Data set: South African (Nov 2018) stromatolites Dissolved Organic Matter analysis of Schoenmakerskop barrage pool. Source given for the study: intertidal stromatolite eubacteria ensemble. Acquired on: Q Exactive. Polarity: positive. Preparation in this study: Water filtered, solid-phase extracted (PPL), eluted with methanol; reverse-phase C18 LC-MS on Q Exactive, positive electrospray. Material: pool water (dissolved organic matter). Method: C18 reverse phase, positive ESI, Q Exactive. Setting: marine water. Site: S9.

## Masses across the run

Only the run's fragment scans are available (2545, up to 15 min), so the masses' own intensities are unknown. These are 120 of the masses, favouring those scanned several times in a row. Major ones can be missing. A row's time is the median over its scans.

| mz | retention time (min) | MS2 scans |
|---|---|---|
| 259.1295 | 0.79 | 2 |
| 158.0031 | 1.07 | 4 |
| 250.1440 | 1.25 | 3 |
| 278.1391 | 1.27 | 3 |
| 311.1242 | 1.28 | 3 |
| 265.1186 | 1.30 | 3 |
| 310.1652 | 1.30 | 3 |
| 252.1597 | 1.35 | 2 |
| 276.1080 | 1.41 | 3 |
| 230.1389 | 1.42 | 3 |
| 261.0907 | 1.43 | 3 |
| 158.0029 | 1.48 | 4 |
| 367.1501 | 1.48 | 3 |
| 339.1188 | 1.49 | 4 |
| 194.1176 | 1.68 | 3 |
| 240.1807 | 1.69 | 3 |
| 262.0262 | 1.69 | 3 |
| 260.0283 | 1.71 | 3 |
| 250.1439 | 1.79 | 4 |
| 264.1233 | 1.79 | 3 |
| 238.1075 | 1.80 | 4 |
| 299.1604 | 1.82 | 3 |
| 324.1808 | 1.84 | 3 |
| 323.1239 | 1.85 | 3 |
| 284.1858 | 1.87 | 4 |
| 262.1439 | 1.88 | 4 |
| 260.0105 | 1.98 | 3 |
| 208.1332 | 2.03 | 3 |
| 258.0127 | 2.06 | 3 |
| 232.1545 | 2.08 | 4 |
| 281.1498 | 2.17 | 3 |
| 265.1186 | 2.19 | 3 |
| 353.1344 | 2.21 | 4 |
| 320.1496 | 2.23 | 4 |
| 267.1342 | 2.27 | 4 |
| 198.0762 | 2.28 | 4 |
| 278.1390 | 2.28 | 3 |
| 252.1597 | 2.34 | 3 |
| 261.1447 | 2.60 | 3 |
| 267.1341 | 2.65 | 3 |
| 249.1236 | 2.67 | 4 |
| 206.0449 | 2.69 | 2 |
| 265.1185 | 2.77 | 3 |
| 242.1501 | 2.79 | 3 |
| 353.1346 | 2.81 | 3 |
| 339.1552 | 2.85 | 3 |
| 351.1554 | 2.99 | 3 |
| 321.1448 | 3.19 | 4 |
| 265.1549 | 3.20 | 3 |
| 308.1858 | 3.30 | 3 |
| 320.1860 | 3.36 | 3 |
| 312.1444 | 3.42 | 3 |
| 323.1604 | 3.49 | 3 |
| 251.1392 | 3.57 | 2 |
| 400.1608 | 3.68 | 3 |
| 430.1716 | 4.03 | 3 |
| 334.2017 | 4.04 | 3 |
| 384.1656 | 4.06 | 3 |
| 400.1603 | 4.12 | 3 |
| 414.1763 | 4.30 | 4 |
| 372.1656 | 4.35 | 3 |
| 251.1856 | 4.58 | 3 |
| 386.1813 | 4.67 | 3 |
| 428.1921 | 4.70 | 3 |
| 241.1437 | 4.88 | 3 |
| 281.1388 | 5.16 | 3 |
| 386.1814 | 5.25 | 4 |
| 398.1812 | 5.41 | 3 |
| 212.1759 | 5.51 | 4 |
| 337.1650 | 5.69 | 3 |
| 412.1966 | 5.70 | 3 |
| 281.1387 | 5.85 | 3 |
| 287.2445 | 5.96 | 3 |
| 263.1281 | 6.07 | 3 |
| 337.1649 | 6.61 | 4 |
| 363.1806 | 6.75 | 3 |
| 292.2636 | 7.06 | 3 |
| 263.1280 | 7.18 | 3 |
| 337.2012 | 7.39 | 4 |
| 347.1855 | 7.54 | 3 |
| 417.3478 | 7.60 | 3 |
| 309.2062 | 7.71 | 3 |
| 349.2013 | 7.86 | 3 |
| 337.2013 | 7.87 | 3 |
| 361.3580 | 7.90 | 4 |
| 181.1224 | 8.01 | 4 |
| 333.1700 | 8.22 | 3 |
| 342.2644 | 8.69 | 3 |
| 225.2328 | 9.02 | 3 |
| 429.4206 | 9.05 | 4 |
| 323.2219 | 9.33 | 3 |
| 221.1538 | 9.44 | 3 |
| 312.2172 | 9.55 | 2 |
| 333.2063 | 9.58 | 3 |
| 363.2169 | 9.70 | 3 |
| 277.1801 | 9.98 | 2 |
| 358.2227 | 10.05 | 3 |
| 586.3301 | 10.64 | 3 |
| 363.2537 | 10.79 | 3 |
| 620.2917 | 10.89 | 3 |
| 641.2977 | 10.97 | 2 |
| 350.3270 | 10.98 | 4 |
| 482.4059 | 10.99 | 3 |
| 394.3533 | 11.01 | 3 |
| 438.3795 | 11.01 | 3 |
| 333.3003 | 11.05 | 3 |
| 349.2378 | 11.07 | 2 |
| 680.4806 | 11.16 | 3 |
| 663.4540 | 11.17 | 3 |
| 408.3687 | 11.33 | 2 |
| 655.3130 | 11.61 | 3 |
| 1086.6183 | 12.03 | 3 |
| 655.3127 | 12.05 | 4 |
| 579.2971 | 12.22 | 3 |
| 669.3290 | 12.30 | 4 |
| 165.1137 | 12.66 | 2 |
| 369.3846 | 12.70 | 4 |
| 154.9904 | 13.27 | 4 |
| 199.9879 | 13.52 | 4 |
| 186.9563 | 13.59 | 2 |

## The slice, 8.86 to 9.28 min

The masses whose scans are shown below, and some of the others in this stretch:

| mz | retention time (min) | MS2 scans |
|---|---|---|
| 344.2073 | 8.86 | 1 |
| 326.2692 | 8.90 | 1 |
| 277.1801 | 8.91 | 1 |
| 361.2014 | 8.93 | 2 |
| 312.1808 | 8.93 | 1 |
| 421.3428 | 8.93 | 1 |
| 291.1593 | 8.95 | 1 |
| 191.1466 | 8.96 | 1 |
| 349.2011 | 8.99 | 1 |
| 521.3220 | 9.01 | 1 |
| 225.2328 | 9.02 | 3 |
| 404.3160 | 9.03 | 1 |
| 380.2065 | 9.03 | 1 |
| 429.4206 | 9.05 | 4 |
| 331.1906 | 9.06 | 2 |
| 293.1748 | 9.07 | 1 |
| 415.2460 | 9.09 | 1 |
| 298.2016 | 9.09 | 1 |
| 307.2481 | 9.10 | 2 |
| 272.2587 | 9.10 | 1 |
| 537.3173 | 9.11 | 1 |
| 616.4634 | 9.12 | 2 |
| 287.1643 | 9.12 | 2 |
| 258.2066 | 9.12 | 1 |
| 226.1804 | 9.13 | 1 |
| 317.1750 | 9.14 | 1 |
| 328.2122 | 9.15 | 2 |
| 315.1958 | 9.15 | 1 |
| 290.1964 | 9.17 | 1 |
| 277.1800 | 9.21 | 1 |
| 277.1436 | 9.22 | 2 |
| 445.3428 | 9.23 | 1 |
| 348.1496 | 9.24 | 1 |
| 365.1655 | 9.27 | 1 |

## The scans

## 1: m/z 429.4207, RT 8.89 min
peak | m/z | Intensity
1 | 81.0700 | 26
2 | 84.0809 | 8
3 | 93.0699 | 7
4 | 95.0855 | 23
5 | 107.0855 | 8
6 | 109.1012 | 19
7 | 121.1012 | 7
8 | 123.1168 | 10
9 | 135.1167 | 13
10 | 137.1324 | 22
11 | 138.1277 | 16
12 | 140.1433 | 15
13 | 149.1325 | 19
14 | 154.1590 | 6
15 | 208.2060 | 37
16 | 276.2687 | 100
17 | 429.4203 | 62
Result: Tentatively CC(C)=CCNCCCCN(CC=C(C)C)CC1C(C)=CCC2C(C)(C)CCCC12C or a related isomer (C29H52N2, [M+H]+). Confidence 0.51.
Peaks: 429.4203 C29H53N2+ (precursor) | 276.2687 C19H34N+ | 208.2060 C14H26N+ | 154.1590 C10H20N+ | 149.1325 C11H17+ | 140.1433 C9H18N+ | 138.1277 C9H16N+ | 137.1324 C10H17+ | 135.1167 C10H15+ | 123.1168 C9H15+ | 121.1012 C9H13+ | 109.1012 C8H13+ | 107.0855 C8H11+ | 95.0855 C7H11+ | 93.0699 C7H9+ | 84.0809 C5H10N+ | 81.0700 C6H9+
Candidates for C29H52N2 [M+H]+, with the chance of each: CC(C)=CCNCCCCN(CC=C(C)C)CC1C(C)=CCC2C(C)(C)CCCC12C: 19% | CC(C)=CCCC(C)=CCCC(C)=CCNCCCCNCC=C(C)CCC=C(C)C (in silico): 10% | other: 71%

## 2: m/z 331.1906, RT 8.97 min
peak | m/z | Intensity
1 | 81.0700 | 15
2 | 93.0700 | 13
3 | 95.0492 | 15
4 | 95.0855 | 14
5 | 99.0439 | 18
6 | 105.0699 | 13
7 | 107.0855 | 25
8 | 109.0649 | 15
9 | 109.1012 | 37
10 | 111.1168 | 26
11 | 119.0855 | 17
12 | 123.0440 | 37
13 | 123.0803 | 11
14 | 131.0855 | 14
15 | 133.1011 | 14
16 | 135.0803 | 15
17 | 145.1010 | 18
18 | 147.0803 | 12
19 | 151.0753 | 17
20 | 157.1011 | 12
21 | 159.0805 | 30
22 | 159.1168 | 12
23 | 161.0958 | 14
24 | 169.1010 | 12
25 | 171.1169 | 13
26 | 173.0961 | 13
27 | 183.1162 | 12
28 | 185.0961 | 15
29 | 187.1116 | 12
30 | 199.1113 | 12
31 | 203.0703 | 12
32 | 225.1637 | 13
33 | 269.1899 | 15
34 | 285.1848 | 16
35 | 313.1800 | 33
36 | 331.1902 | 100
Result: Composition C20H27O4+; not identified further. Confidence 1.00.
Peaks: 331.1902 C20H27O4+ (precursor) | 313.1800 C20H25O3+ | 285.1848 C19H25O2+ | 269.1899 C19H25O+ | 225.1637 C17H21+ | 203.0703 C12H11O3+ | 199.1113 C14H15O+ | 187.1116 C13H15O+ | 185.0961 C13H13O+ | 183.1162 C14H15+ | 173.0961 C12H13O+ | 171.1169 C13H15+ | 169.1010 C13H13+ | 161.0958 C11H13O+ | 159.1168 C12H15+ | 159.0805 C11H11O+ | 157.1011 C12H13+ | 151.0753 C9H11O2+ | 147.0803 C10H11O+ | 145.1010 C11H13+ | 135.0803 C9H11O+ | 133.1011 C10H13+ | 131.0855 C10H11+ | 123.0803 C8H11O+ | 123.0440 C7H7O2+ | 119.0855 C9H11+ | 111.1168 C8H15+ | 109.1012 C8H13+ | 109.0649 C7H9O+ | 107.0855 C8H11+ | 105.0699 C8H9+ | 99.0439 C5H7O2+ | 95.0855 C7H11+ | 95.0492 C6H7O+ | 93.0700 C7H9+ | 81.0700 C6H9+

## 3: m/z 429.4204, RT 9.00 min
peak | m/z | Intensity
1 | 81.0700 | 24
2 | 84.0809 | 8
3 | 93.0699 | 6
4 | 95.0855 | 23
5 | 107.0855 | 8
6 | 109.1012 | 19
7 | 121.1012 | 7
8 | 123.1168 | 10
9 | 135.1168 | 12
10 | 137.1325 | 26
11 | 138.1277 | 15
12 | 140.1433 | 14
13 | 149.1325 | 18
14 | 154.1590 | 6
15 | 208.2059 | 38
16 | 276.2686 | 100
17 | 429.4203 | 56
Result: Tentatively CC(C)=CCNCCCCN(CC=C(C)C)CC1C(C)=CCC2C(C)(C)CCCC12C or a related isomer (C29H52N2, [M+H]+). Confidence 0.51.
Peaks: 429.4203 C29H53N2+ (precursor) | 276.2686 C19H34N+ | 208.2059 C14H26N+ | 154.1590 C10H20N+ | 149.1325 C11H17+ | 140.1433 C9H18N+ | 138.1277 C9H16N+ | 137.1325 C10H17+ | 135.1168 C10H15+ | 123.1168 C9H15+ | 121.1012 C9H13+ | 109.1012 C8H13+ | 107.0855 C8H11+ | 95.0855 C7H11+ | 93.0699 C7H9+ | 84.0809 C5H10N+ | 81.0700 C6H9+
Candidates for C29H52N2 [M+H]+, with the chance of each: CC(C)=CCNCCCCN(CC=C(C)C)CC1C(C)=CCC2C(C)(C)CCCC12C: 19% | CC(C)=CCCC(C)=CCCC(C)=CCNCCCCNCC=C(C)CCC=C(C)C (in silico): 10% | other: 71%

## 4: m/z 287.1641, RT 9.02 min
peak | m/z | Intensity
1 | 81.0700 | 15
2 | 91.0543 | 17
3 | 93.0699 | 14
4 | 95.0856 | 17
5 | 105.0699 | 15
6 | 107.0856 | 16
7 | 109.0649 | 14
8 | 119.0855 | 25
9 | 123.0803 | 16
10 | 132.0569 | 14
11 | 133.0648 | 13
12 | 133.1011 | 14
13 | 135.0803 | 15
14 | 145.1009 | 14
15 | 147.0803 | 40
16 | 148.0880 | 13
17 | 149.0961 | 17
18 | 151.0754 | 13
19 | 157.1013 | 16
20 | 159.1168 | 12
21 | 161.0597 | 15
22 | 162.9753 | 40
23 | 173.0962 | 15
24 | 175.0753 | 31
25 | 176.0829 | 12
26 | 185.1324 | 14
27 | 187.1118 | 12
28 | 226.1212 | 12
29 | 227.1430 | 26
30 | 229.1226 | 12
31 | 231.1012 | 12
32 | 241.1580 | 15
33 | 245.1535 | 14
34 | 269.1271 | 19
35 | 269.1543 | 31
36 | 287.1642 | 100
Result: Composition C18H23O3+; not identified further. Confidence 1.00.
Peaks: 287.1642 C18H23O3+ (precursor) | 269.1543 C18H21O2+ | 245.1535 C16H21O2+ | 241.1580 C17H21O+ | 231.1012 C14H15O3+ | 229.1226 C15H17O2+ | 227.1430 C16H19O+ | 187.1118 C13H15O+ | 185.1324 C14H17+ | 176.0829 C11H12O2+• | 175.0753 C11H11O2+ | 173.0962 C12H13O+ | 161.0597 C10H9O2+ | 159.1168 C12H15+ | 157.1013 C12H13+ | 151.0754 C9H11O2+ | 149.0961 C10H13O+ | 148.0880 C10H12O+• | 147.0803 C10H11O+ | 145.1009 C11H13+ | 135.0803 C9H11O+ | 133.1011 C10H13+ | 133.0648 C9H9O+ | 132.0569 C9H8O+• | 123.0803 C8H11O+ | 119.0855 C9H11+ | 109.0649 C7H9O+ | 107.0856 C8H11+ | 105.0699 C8H9+ | 95.0856 C7H11+ | 93.0699 C7H9+ | 91.0543 C7H7+ | 81.0700 C6H9+

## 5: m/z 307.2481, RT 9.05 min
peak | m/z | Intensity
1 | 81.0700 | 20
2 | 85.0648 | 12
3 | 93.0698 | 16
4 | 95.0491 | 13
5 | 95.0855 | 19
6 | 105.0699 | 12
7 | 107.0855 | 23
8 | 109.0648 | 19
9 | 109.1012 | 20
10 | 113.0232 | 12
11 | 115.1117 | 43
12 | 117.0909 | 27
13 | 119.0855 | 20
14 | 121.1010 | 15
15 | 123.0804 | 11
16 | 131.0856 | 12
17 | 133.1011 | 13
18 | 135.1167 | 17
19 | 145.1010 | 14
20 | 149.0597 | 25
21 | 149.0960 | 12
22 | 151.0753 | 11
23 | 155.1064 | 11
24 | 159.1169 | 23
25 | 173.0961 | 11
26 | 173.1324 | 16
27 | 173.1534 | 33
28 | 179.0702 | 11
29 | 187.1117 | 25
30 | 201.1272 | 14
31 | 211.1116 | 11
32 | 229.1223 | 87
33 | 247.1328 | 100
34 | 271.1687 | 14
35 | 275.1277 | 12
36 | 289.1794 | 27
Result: C16H35O5+; most likely C16H34O5 as [M+H]+. No structure assigned. Confidence 0.94.
Peaks: 173.1534 C10H21O2+ | 159.1169 C12H15+ | 155.1064 C9H15O2+ | 149.0960 C10H13O+ | 145.1010 C11H13+ | 135.1167 C10H15+ | 133.1011 C10H13+ | 131.0856 C10H11+ | 123.0804 C8H11O+ | 121.1010 C9H13+ | 119.0855 C9H11+ | 117.0909 C6H13O2+ | 115.1117 C7H15O+ | 109.1012 C8H13+ | 109.0648 C7H9O+ | 107.0855 C8H11+ | 105.0699 C8H9+ | 95.0855 C7H11+ | 95.0491 C6H7O+ | 93.0698 C7H9+ | 85.0648 C5H9O+ | 81.0700 C6H9+
Candidates for C16H34O5 [M+H]+, with the chance of each: CCCCOCC(C)OCC(C)OCC(C)OCC(C)O: 9% | 2-[2-[2-(2-butoxypropoxy)propoxy]propoxy]propan-1-ol, CCCCOC(C)COC(C)COC(C)COC(C)CO: 4% | other: 87%

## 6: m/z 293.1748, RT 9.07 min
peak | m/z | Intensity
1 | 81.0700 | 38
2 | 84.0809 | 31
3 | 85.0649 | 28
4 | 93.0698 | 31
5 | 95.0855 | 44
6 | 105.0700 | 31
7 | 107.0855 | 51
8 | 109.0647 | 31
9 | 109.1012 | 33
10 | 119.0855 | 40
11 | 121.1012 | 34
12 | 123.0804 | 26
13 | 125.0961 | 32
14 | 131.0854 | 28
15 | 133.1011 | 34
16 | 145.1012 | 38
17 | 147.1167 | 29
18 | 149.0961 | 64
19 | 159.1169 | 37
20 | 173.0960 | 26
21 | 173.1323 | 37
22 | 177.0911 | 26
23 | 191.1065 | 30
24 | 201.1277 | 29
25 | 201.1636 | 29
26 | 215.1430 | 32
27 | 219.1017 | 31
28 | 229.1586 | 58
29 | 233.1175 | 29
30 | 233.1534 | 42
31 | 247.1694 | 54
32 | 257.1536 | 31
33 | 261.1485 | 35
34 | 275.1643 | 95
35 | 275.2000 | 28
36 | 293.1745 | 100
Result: Losses from the precursor: H2O to 275.1643, CH2O2 to 247.1694, C2H4O2 to 233.1534, CH2O2 + H2O to 229.1586. By mass alone: 173.1323 C13H17+, 159.1169 C12H15+, 149.0961 C10H13O+, 147.1167 C11H15+, 145.1012 C11H13+, 133.1011 C10H13+, 131.0854 C10H11+, 125.0961 C8H13O+, 123.0804 C8H11O+, 121.1012 C9H13+, 119.0855 C9H11+, 109.1012 C8H13+, 109.0647 C7H9O+, 107.0855 C8H11+, 105.0700 C8H9+, 95.0855 C7H11+, 93.0698 C7H9+, 85.0649 C5H9O+, 84.0809 C5H10N+, 81.0700 C6H9+.

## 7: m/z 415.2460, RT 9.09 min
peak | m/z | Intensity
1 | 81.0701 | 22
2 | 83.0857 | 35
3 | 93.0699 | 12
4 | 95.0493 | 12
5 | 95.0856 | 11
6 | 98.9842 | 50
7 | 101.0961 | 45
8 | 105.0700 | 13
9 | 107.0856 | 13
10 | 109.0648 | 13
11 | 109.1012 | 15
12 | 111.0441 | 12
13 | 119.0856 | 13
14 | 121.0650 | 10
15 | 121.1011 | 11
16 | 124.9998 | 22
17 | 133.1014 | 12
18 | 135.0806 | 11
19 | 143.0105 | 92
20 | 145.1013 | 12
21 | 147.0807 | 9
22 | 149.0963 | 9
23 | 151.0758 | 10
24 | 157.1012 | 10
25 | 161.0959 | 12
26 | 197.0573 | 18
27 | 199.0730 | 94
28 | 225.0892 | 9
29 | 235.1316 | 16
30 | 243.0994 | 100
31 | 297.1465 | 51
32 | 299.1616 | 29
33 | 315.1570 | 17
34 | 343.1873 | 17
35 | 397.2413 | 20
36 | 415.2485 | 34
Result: Tentatively bis(2-butoxyethyl) 2-(3-hydroxybutoxy)ethyl phosphate, CCCCOCCOP(=O)(OCCOCCCC)OCCOCCC(C)O (C18H39O8P, [M+H]+). Confidence 0.56. Likely class: Organic phosphoric acids and derivatives.
Peaks: 415.2485 C18H40O8P+ (precursor) | 343.1873 C14H32O7P+ | 315.1570 C12H28O7P+ | 299.1616 C12H28O6P+ | 297.1465 C12H26O6P+ | 243.0994 C8H20O6P+ | 225.0892 C8H18O5P+ | 199.0730 C6H16O5P+ | 197.0573 C6H14O5P+ | 161.0959 C11H13O+ | 157.1012 C12H13+ | 151.0758 C9H11O2+ | 149.0963 C10H13O+ | 147.0807 C10H11O+ | 145.1013 C11H13+ | 143.0105 C2H8O5P+ | 135.0806 C9H11O+ | 133.1014 C10H13+ | 124.9998 C2H6O4P+ | 121.1011 C9H13+ | 121.0650 C8H9O+ | 119.0856 C9H11+ | 111.0441 C6H7O2+ | 109.1012 C8H13+ | 109.0648 C7H9O+ | 107.0856 C8H11+ | 105.0700 C8H9+ | 101.0961 C6H13O+ | 98.9842 H4O4P+ | 95.0856 C7H11+ | 95.0493 C6H7O+ | 93.0699 C7H9+ | 83.0857 C6H11+ | 81.0701 C6H9+
Candidates for C18H39O8P [M+H]+, with the chance of each: bis(2-butoxyethyl) 2-(3-hydroxybutoxy)ethyl phosphate, CCCCOCCOP(=O)(OCCOCCCC)OCCOCCC(C)O: 56% | bis(2-butoxyethyl) 2-(4-hydroxybutoxy)ethyl phosphate, CCCCOCCOP(=O)(OCCOCCCC)OCCOCCCCO: 10% | bis(2-butoxyethyl) 2-(1-hydroxybutoxy)ethyl phosphate, CCCCOCCOP(=O)(OCCOCCCC)OCCOC(O)CCC: 5% | bis(2-butoxyethyl) 2-(2-hydroxybutoxy)ethyl phosphate, CCCCOCCOP(=O)(OCCOCCCC)OCCOCC(O)CC (in silico): 4% | other: 25%

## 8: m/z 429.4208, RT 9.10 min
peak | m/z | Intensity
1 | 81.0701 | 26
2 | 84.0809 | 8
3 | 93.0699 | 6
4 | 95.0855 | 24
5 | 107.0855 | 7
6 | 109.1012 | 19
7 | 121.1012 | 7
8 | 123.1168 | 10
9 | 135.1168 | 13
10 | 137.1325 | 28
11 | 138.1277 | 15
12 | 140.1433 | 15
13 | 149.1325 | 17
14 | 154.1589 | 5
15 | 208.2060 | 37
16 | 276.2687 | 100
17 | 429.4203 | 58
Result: Tentatively CC(C)=CCNCCCCN(CC=C(C)C)CC1C(C)=CCC2C(C)(C)CCCC12C or a related isomer (C29H52N2, [M+H]+). Confidence 0.51.
Peaks: 429.4203 C29H53N2+ (precursor) | 276.2687 C19H34N+ | 208.2060 C14H26N+ | 154.1589 C10H20N+ | 149.1325 C11H17+ | 140.1433 C9H18N+ | 138.1277 C9H16N+ | 137.1325 C10H17+ | 135.1168 C10H15+ | 123.1168 C9H15+ | 121.1012 C9H13+ | 109.1012 C8H13+ | 107.0855 C8H11+ | 95.0855 C7H11+ | 93.0699 C7H9+ | 84.0809 C5H10N+ | 81.0701 C6H9+
Candidates for C29H52N2 [M+H]+, with the chance of each: CC(C)=CCNCCCCN(CC=C(C)C)CC1C(C)=CCC2C(C)(C)CCCC12C: 19% | CC(C)=CCCC(C)=CCCC(C)=CCNCCCCNCC=C(C)CCC=C(C)C (in silico): 10% | other: 71%

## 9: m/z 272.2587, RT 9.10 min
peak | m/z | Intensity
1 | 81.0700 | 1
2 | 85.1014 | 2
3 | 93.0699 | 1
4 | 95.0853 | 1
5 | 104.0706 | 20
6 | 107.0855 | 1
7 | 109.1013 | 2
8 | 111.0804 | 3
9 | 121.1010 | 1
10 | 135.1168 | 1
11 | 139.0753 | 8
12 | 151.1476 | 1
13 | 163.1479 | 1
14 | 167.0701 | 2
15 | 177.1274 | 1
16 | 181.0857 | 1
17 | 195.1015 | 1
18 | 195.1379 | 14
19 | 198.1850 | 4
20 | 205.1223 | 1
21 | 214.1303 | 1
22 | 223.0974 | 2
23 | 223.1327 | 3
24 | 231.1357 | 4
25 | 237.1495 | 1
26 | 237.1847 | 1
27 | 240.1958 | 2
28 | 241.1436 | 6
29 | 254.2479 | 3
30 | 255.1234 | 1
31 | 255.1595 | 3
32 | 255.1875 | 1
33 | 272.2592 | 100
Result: C16H34NO2+; most likely C16H33NO2 as [M+H]+. No structure assigned.

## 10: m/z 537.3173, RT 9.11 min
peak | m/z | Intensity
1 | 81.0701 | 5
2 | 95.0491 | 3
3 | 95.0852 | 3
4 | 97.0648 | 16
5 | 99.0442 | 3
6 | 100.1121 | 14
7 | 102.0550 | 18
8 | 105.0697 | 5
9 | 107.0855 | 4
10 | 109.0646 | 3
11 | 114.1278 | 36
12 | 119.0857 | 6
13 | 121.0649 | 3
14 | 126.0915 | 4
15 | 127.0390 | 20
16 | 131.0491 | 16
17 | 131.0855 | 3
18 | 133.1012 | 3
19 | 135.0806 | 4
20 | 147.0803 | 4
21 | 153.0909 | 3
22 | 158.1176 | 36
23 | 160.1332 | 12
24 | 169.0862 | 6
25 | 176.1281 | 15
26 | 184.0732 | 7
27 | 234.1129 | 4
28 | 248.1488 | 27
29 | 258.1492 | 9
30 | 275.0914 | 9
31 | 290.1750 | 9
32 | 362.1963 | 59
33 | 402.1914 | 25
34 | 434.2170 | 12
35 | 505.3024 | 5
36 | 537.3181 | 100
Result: Ranked ion formulas (unconfirmed): C28H45N2O8+, score 0.82. If C28H45N2O8+: fragments: 434.2170 C23H32NO7+, 362.1963 C20H28NO5+, 290.1750 C17H24NO3+, 275.0914 C15H15O5+, 258.1492 C16H20NO2+, 248.1488 C11H22NO5+, 234.1129 C13H16NO3+, 176.1281 C8H18NO3+, 169.0862 C9H13O3+, 160.1332 C8H18NO2+, 158.1176 C8H16NO2+, 153.0909 C9H13O2+, 147.0803 C10H11O+, 135.0806 C9H11O+, 133.1012 C10H13+, 131.0855 C10H11+, 131.0491 C9H7O+, 127.0390 C6H7O3+, 126.0915 C7H12NO+, 121.0649 C8H9O+, 119.0857 C9H11+, 114.1278 C7H16N+, 109.0646 C7H9O+, 107.0855 C8H11+, 105.0697 C8H9+, 102.0550 C4H8NO2+, 100.1121 C6H14N+, 99.0442 C5H7O2+, 97.0648 C6H9O+, 95.0852 C7H11+, 95.0491 C6H7O+, 81.0701 C6H9+.

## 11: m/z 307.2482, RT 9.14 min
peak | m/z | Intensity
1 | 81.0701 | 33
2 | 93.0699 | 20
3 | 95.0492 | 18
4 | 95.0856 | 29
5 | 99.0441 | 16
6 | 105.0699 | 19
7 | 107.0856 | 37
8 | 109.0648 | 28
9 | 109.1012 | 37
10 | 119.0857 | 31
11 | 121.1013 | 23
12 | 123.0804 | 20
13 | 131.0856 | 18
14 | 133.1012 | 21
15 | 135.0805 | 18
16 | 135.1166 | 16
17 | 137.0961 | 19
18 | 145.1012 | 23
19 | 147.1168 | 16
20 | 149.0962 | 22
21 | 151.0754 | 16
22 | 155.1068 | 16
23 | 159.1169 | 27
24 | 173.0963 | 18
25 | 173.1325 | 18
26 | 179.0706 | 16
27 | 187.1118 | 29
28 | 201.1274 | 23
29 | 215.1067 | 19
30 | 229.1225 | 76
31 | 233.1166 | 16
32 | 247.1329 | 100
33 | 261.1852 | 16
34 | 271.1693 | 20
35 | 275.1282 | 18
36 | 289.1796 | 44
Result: C16H35O5+; most likely C16H34O5 as [M+H]+. No structure assigned. Confidence 0.89.
Peaks: 159.1169 C12H15+ | 155.1068 C9H15O2+ | 149.0962 C10H13O+ | 147.1168 C11H15+ | 145.1012 C11H13+ | 137.0961 C9H13O+ | 135.1166 C10H15+ | 135.0805 C9H11O+ | 133.1012 C10H13+ | 131.0856 C10H11+ | 123.0804 C8H11O+ | 121.1013 C9H13+ | 119.0857 C9H11+ | 109.1012 C8H13+ | 109.0648 C7H9O+ | 107.0856 C8H11+ | 105.0699 C8H9+ | 99.0441 C5H7O2+ | 95.0856 C7H11+ | 95.0492 C6H7O+ | 93.0699 C7H9+ | 81.0701 C6H9+
Candidates for C16H34O5 [M+H]+, with the chance of each: CCCCOCC(C)OCC(C)OCC(C)OCC(C)O: 9% | 2-[2-[2-(2-butoxypropoxy)propoxy]propoxy]propan-1-ol, CCCCOC(C)COC(C)COC(C)COC(C)CO: 4% | other: 87%

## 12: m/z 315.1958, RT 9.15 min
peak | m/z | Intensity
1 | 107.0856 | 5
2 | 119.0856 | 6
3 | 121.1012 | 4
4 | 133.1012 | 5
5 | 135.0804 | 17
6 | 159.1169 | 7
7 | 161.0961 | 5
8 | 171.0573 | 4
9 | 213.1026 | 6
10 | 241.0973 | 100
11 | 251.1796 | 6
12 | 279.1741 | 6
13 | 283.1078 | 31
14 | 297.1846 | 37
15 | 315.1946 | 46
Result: Composition C20H27O3+; not identified further. Some main peaks are unassigned, so the spectrum may be mixed.

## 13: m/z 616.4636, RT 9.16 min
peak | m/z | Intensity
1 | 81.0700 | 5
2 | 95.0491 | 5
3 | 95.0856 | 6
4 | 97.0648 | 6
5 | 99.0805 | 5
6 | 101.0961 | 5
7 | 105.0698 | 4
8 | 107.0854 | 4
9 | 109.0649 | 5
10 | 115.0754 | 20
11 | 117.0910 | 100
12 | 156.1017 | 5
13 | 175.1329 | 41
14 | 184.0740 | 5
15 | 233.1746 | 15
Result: Tentatively PPG (10), CC(O)COC(C)COC(C)COC(C)COC(C)COC(C)COC(C)COC(C)COC(C)COC(C)CO (C30H62O11, [M+NH4]+). Confidence 0.67.
Peaks: 233.1746 C12H25O4+ | 175.1329 C9H19O3+ | 156.1017 C8H14NO2+ | 117.0910 C6H13O2+ | 115.0754 C6H11O2+ | 109.0649 C7H9O+ | 107.0854 C8H11+ | 105.0698 C8H9+ | 101.0961 C6H13O+ | 99.0805 C6H11O+ | 97.0648 C6H9O+ | 95.0856 C7H11+ | 95.0491 C6H7O+ | 81.0700 C6H9+
Candidates for C30H62O11 [M+NH4]+, with the chance of each: PPG (10), CC(O)COC(C)COC(C)COC(C)COC(C)COC(C)COC(C)COC(C)COC(C)COC(C)CO: 67% | CC(O)COC(C)COC(C)COC(C)COC(C)COCC(C)OCC(C)OCC(C)OCC(C)OCC(C)O: 7% | other: 26%

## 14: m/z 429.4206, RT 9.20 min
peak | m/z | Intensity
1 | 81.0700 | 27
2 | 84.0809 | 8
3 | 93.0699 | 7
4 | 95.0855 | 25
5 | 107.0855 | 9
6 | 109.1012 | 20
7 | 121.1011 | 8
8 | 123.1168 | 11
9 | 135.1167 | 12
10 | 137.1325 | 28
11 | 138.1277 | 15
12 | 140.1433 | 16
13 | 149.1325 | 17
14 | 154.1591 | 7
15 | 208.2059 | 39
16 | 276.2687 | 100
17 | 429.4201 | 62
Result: Tentatively CC(C)=CCNCCCCN(CC=C(C)C)CC1C(C)=CCC2C(C)(C)CCCC12C or a related isomer (C29H52N2, [M+H]+). Confidence 0.51.
Peaks: 429.4201 C29H53N2+ (precursor) | 276.2687 C19H34N+ | 208.2059 C14H26N+ | 154.1591 C10H20N+ | 149.1325 C11H17+ | 140.1433 C9H18N+ | 138.1277 C9H16N+ | 137.1325 C10H17+ | 135.1167 C10H15+ | 123.1168 C9H15+ | 121.1011 C9H13+ | 109.1012 C8H13+ | 107.0855 C8H11+ | 95.0855 C7H11+ | 93.0699 C7H9+ | 84.0809 C5H10N+ | 81.0700 C6H9+
Candidates for C29H52N2 [M+H]+, with the chance of each: CC(C)=CCNCCCCN(CC=C(C)C)CC1C(C)=CCC2C(C)(C)CCCC12C: 19% | CC(C)=CCCC(C)=CCCC(C)=CCNCCCCNCC=C(C)CCC=C(C)C (in silico): 10% | other: 71%

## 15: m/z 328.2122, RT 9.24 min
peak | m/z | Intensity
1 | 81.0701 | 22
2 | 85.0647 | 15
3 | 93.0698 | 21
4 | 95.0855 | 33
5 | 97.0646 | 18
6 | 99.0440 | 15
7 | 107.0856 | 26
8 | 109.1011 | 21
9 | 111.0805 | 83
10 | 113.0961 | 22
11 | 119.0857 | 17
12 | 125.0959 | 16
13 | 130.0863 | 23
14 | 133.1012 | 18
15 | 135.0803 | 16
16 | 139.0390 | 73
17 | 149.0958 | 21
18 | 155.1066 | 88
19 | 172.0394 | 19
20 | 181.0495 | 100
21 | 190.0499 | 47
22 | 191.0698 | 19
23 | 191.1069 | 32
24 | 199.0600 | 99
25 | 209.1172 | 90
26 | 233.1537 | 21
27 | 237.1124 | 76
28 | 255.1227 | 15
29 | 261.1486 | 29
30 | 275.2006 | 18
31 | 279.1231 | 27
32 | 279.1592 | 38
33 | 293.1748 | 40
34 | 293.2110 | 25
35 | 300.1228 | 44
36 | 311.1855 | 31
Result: Composition C17H30NO5+; not identified further. Confidence 0.95.
Peaks: 311.1855 C17H27O5+ | 293.1748 C17H25O4+ | 279.1592 C16H23O4+ | 261.1486 C16H21O3+ | 255.1227 C13H19O5+ | 233.1537 C15H21O2+ | 209.1172 C12H17O3+ | 199.0600 C9H11O5+ | 155.1066 C9H15O2+ | 149.0958 C10H13O+ | 139.0390 C7H7O3+ | 135.0803 C9H11O+ | 133.1012 C10H13+ | 125.0959 C8H13O+ | 119.0857 C9H11+ | 113.0961 C7H13O+ | 111.0805 C7H11O+ | 109.1011 C8H13+ | 107.0856 C8H11+ | 99.0440 C5H7O2+ | 97.0646 C6H9O+ | 95.0855 C7H11+ | 93.0698 C7H9+ | 85.0647 C5H9O+ | 81.0701 C6H9+

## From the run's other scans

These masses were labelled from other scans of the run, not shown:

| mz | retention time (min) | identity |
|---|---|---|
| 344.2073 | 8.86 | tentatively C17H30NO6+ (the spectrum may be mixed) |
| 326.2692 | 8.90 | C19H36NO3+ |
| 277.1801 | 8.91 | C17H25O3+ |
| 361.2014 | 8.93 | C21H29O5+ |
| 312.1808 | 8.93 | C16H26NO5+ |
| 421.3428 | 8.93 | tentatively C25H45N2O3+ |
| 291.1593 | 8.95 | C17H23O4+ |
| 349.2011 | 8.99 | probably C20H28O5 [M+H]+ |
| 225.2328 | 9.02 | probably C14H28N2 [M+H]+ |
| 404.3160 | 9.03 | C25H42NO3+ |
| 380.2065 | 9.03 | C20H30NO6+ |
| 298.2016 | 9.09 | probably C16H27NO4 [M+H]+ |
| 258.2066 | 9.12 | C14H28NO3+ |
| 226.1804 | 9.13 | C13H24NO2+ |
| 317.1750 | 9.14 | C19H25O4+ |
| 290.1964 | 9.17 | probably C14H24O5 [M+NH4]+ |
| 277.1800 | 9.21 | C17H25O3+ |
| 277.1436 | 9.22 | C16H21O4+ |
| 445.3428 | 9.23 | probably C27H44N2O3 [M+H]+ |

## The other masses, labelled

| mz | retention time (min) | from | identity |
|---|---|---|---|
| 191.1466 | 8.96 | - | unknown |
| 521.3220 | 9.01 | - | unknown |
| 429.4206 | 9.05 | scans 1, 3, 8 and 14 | tentatively CC(C)=CCNCCCCN(CC=C(C)C)CC1C(C)=CCC2C(C)(C)CCCC12C or an isomer, C29H52N2 [M+H]+ |
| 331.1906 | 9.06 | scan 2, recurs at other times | C20H27O4+ (perhaps background, or a peak's tail) |
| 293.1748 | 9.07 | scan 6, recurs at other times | unknown (perhaps background, or a peak's tail) |
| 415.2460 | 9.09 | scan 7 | tentatively bis(2-butoxyethyl) 2-(3-hydroxybutoxy)ethyl phosphate, C18H39O8P [M+H]+, usually a lab contaminant |
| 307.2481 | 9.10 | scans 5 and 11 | probably C16H34O5 [M+H]+ |
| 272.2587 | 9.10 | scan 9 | probably C16H33NO2 [M+H]+ |
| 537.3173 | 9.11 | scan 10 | unknown |
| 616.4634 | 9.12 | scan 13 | tentatively PPG (10), C30H62O11 [M+NH4]+, usually a lab contaminant |
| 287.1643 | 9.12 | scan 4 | C18H23O3+ |
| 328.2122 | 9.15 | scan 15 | C17H30NO5+ |
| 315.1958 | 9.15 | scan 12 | probably C20H27O3+ (the spectrum may be mixed) |
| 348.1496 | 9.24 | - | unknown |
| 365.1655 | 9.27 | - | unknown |